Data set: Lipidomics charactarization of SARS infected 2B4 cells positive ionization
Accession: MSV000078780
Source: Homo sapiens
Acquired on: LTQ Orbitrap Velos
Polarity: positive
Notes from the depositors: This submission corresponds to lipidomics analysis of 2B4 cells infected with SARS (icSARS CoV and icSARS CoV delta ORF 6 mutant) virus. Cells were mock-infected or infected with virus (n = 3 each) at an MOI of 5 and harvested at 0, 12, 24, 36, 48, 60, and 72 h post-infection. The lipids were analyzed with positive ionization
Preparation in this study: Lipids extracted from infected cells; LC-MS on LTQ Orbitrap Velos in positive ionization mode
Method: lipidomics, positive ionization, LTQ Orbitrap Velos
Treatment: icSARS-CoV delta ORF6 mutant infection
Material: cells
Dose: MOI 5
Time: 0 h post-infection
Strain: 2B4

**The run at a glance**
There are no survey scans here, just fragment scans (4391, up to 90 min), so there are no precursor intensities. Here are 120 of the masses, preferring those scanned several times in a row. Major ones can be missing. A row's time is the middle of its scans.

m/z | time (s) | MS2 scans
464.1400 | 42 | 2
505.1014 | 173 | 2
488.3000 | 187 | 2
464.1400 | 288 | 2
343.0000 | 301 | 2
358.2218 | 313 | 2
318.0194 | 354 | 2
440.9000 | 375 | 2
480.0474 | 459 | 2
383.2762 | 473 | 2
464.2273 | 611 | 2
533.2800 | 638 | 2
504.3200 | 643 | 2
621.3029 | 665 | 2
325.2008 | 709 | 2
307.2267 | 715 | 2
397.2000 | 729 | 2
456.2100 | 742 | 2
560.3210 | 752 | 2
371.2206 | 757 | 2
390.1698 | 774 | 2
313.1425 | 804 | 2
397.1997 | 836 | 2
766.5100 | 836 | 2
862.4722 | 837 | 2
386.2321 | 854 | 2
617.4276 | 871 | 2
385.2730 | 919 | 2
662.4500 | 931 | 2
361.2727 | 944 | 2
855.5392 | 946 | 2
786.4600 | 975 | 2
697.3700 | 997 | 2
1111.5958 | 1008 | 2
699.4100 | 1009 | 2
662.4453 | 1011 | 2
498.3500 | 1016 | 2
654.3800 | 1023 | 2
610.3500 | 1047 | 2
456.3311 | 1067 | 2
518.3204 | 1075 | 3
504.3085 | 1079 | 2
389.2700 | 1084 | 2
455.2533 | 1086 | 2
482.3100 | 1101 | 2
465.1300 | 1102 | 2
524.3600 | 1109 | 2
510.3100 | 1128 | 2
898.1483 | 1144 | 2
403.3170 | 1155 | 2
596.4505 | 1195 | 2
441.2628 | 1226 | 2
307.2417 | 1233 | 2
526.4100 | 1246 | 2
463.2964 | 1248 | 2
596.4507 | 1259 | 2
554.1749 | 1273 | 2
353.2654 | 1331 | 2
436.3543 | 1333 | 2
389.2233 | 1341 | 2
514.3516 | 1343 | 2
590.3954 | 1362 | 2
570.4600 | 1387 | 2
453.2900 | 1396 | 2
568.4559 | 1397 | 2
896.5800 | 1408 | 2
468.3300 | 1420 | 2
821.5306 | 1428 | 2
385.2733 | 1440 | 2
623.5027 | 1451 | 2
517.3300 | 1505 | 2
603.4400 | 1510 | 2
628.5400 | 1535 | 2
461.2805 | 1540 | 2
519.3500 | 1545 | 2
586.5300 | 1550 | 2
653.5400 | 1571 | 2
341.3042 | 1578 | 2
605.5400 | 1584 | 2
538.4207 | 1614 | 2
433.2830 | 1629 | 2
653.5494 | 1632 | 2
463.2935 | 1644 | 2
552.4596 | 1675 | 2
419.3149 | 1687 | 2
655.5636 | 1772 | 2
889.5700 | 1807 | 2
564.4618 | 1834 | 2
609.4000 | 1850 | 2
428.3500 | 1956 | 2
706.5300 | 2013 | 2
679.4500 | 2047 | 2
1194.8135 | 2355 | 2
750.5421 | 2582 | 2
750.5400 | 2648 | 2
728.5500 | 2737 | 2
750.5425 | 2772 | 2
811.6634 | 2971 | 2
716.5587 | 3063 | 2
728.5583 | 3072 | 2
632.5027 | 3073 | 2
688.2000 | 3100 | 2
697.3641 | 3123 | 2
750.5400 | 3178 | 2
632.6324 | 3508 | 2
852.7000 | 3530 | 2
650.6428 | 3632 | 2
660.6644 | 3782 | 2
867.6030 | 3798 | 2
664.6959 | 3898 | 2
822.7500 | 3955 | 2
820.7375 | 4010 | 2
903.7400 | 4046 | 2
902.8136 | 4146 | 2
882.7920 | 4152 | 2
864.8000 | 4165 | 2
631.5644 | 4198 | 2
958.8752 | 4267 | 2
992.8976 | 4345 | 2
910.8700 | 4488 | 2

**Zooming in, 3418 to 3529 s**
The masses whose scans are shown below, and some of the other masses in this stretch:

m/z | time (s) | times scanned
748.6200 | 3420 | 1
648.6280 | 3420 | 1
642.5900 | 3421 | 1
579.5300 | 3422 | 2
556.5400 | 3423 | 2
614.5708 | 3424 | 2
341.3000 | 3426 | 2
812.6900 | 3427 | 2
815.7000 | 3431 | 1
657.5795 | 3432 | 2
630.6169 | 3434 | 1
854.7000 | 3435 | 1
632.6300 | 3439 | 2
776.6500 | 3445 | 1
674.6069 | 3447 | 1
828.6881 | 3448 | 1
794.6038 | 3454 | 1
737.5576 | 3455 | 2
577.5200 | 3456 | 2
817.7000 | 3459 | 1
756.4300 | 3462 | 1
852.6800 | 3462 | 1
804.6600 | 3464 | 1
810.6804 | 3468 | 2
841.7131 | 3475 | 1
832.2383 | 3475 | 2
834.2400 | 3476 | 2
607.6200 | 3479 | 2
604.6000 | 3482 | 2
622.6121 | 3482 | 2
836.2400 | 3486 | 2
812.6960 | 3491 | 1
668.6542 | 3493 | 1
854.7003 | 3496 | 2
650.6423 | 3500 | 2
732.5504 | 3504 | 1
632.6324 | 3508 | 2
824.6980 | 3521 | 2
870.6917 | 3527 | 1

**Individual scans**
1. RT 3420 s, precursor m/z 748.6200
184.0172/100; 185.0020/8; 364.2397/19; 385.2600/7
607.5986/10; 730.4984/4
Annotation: Best ion formula, uncertain: C42H87NO7P+. A better scan would help confirm this.

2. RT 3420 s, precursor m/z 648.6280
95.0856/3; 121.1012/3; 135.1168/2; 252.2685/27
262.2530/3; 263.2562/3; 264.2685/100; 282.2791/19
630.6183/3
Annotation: Lipid: Cer 18:1;O2/24:1 (C42H81NO3, [M+H]+).
Peak assignments: 252.2685 = C17H34N+; 264.2685 = C18H34N+; 282.2791 = C18H36NO+

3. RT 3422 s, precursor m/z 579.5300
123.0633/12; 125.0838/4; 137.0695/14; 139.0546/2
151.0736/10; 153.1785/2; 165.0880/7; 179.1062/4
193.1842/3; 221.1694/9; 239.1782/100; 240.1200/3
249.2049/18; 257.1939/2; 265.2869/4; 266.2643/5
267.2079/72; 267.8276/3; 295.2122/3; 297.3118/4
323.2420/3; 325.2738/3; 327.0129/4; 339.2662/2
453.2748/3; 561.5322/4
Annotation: Best ion formula, uncertain: C37H71O4+.
Peak assignments: 239.1782 = C18H23+; 249.2049 = C13H29O4+

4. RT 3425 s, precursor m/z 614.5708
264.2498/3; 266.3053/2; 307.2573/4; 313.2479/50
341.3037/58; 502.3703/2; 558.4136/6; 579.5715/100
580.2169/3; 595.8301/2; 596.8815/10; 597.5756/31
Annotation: Best ion formula, uncertain: C37H76NO5+. A better scan would help confirm this. Much of the strong signal is not assigned to this ion.

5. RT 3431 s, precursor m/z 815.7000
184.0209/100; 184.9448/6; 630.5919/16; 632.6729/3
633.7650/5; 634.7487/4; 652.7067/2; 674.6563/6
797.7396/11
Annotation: Best ion formula, uncertain: C47H96N2O6P+. Much of the strong signal is not assigned to this ion.

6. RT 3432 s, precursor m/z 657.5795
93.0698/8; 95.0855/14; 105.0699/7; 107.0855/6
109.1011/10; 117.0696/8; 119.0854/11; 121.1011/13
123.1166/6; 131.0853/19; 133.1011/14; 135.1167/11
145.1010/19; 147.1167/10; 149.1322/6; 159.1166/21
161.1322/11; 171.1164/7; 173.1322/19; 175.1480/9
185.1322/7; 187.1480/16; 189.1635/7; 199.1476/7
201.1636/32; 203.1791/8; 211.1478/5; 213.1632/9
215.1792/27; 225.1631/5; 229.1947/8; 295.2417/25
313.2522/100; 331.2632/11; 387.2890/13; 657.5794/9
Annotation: Ion formula C43H77O4+; adduct and structure open.
Peak assignments: 93.0698 = C7H9+; 95.0855 = C7H11+; 105.0699 = C8H9+; 107.0855 = C8H11+; 109.1011 = C8H13+; 117.0696 = C9H9+; 119.0854 = C9H11+; 121.1011 = C9H13+; 123.1166 = C9H15+; 131.0853 = C10H11+; 133.1011 = C10H13+; 135.1167 = C10H15+; 145.1010 = C11H13+; 147.1167 = C11H15+; 149.1322 = C11H17+; 159.1166 = C12H15+; 161.1322 = C12H17+; 171.1164 = C13H15+; 173.1322 = C13H17+; 175.1480 = C13H19+; 185.1322 = C14H17+; 187.1480 = C14H19+; 189.1635 = C14H21+; 199.1476 = C15H19+; 201.1636 = C15H21+; 203.1791 = C15H23+; 211.1478 = C16H19+; 213.1632 = C16H21+; 215.1792 = C16H23+; 225.1631 = C17H21+; 229.1947 = C17H25+; 295.2417 = C22H31+; 313.2522 = C22H33O+; 331.2632 = C22H35O2+; 387.2890 = C25H39O3+; 657.5794 = C43H77O4+ precursor

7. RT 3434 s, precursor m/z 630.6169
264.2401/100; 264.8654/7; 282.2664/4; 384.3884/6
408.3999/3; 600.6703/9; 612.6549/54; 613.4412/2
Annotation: Best ion formula, uncertain: C42H80NO2+. A better scan would help confirm this. Much of the strong signal is not assigned to this ion.

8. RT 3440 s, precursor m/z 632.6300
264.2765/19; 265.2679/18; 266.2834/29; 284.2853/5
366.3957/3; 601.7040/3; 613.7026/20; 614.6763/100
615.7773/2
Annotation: Ion formula C42H82NO2+; adduct and structure open. A better scan would help confirm this. Much of the strong signal is not assigned to this ion.

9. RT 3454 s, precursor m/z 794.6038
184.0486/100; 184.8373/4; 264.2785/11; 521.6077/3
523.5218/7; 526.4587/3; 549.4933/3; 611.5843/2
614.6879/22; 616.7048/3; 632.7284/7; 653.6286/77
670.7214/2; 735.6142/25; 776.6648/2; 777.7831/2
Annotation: Best ion formula, uncertain: C46H85NO7P+. A better scan would help confirm this.

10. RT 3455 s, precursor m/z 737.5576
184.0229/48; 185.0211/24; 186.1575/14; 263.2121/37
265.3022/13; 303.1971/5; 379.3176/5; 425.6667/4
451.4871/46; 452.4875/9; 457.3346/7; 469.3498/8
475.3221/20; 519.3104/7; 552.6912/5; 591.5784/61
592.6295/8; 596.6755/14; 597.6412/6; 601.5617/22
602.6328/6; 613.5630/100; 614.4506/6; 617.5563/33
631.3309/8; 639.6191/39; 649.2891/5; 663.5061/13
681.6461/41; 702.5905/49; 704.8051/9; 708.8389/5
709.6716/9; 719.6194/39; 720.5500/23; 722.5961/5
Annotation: Best ion formula, uncertain: C42H78N2O6P+. A better scan would help confirm this.

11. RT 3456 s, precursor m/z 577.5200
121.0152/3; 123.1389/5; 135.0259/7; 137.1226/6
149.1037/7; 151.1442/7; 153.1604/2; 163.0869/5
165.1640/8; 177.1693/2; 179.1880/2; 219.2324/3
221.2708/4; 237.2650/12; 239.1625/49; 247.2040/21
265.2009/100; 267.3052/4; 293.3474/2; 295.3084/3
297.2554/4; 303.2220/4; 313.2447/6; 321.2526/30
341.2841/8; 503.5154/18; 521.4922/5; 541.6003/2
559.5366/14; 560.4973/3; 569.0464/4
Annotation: Ion formula C37H69O4+; adduct and structure open. A better scan would help confirm this.

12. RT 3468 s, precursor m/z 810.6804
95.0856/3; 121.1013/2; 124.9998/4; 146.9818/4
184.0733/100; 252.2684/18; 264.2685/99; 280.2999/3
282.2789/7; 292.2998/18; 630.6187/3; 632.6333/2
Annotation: [M+H]+ of HexCer 18:1;O2/24:1, C48H91NO8 (rule-based lipid annotation).
Peak assignments: 252.2684 = C17H34N+; 264.2685 = C18H34N+; 282.2789 = C18H36NO+; 292.2998 = C20H38N+

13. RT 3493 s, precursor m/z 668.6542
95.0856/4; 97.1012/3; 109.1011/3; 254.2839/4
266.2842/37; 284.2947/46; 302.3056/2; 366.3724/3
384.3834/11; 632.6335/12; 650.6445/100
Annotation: Likely formula C42H85NO4 ([M+H]+, ion C42H86NO4+).
Peak assignments: 254.2839 = C17H36N+; 266.2842 = C18H36N+; 284.2947 = C18H38NO+; 384.3834 = C24H50NO2+; 632.6335 = C42H82NO2+; 650.6445 = C42H84NO3+

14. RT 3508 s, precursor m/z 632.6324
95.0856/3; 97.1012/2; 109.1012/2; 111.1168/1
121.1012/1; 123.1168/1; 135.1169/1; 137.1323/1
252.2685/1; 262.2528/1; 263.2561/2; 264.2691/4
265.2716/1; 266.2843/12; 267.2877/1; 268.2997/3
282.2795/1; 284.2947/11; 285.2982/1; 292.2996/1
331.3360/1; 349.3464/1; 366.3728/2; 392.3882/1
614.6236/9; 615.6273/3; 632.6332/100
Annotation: Level 3: Cer 42:1;O2 | C42H83NO3 | [M+H-H2O]+.
Peak assignments: 95.0856 = C7H11+; 97.1012 = C7H13+; 109.1012 = C8H13+; 111.1168 = C8H15+; 121.1012 = C9H13+; 123.1168 = C9H15+; 135.1169 = C10H15+; 137.1323 = C10H17+; 252.2685 = C17H34N+; 262.2528 = C18H32N+; 264.2691 = C18H34N+; 266.2843 = C18H36N+; 268.2997 = C18H38N+; 282.2795 = C18H36NO+; 284.2947 = C18H38NO+; 292.2996 = C20H38N+; 331.3360 = C24H43+; 349.3464 = C24H45O+; 366.3728 = C24H48NO+; 392.3882 = C26H50NO+; 614.6236 = C42H80NO+; 632.6332 = C42H82NO2+ precursor

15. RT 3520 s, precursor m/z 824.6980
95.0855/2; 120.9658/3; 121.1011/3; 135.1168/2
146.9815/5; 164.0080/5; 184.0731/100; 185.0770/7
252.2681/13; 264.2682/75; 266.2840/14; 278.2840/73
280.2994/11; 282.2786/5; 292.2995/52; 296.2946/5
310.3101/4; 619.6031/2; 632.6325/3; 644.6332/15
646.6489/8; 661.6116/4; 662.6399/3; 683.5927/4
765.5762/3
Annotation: Lipid: HexCer 43:2;O2 (C49H93NO8, [M+H]+).
Peak assignments: 252.2681 = C17H34N+; 264.2682 = C18H34N+; 266.2840 = C18H36N+; 278.2840 = C19H36N+; 280.2994 = C19H38N+; 282.2786 = C18H36NO+; 292.2995 = C20H38N+; 296.2946 = C19H38NO+; 644.6332 = C43H82NO2+; 646.6489 = C43H84NO2+; 661.6116 = C43H81O4+

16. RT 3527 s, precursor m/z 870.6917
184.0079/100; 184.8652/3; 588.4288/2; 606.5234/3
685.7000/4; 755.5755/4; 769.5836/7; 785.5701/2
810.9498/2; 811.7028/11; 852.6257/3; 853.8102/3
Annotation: Best ion formula, uncertain: C50H97NO8P+.

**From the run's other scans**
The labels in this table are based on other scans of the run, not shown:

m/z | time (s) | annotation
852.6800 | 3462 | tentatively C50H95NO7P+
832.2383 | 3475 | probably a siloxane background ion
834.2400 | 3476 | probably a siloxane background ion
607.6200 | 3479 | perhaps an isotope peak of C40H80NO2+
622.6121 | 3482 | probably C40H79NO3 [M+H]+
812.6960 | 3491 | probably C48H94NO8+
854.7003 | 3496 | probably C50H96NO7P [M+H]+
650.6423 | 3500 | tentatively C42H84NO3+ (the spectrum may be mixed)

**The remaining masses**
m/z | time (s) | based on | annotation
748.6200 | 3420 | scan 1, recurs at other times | tentatively C42H87NO7P+ (perhaps background, or a peak's tail)
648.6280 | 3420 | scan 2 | Cer 18:1;O2/24:1, C42H81NO3 [M+H]+
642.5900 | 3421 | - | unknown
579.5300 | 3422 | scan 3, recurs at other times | tentatively C37H71O4+ (perhaps background, or a peak's tail)
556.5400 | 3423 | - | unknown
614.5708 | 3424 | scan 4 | tentatively C37H76NO5+ (the spectrum may be mixed)
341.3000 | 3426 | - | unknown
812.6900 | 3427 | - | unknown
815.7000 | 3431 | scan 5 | tentatively C47H96N2O6P+ (the spectrum may be mixed)
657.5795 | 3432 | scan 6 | C43H77O4+
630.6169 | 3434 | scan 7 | tentatively C42H80NO2+ (the spectrum may be mixed)
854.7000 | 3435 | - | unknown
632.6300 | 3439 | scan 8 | probably C42H82NO2+ (the spectrum may be mixed)
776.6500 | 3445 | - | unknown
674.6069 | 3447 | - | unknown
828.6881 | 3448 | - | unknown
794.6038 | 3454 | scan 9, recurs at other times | tentatively C46H85NO7P+ (perhaps background, or a peak's tail)
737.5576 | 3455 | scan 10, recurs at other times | tentatively C42H78N2O6P+ (perhaps background, or a peak's tail)
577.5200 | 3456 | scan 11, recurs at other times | probably C37H69O4+ (perhaps background, or a peak's tail)
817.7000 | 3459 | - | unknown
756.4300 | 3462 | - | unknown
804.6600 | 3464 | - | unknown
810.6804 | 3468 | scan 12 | HexCer 18:1;O2/24:1, C48H91NO8 [M+H]+
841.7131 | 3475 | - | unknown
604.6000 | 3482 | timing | probably [M+H-H2O]+ of the molecule that gives 622.6121 (C40H79NO3)
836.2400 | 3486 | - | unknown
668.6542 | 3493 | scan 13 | probably C42H85NO4 [M+H]+
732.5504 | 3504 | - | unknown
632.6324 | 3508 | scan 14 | Cer 42:1;O2, C42H83NO3 [M+H-H2O]+
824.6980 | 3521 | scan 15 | HexCer 43:2;O2, C49H93NO8 [M+H]+
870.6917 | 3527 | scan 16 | tentatively C50H97NO8P+

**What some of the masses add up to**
- At 3482 s, 2 masses probably come from one molecule, C40H79NO3: 622.6121 [M+H]+ and 604.6000 [M+H-H2O]+.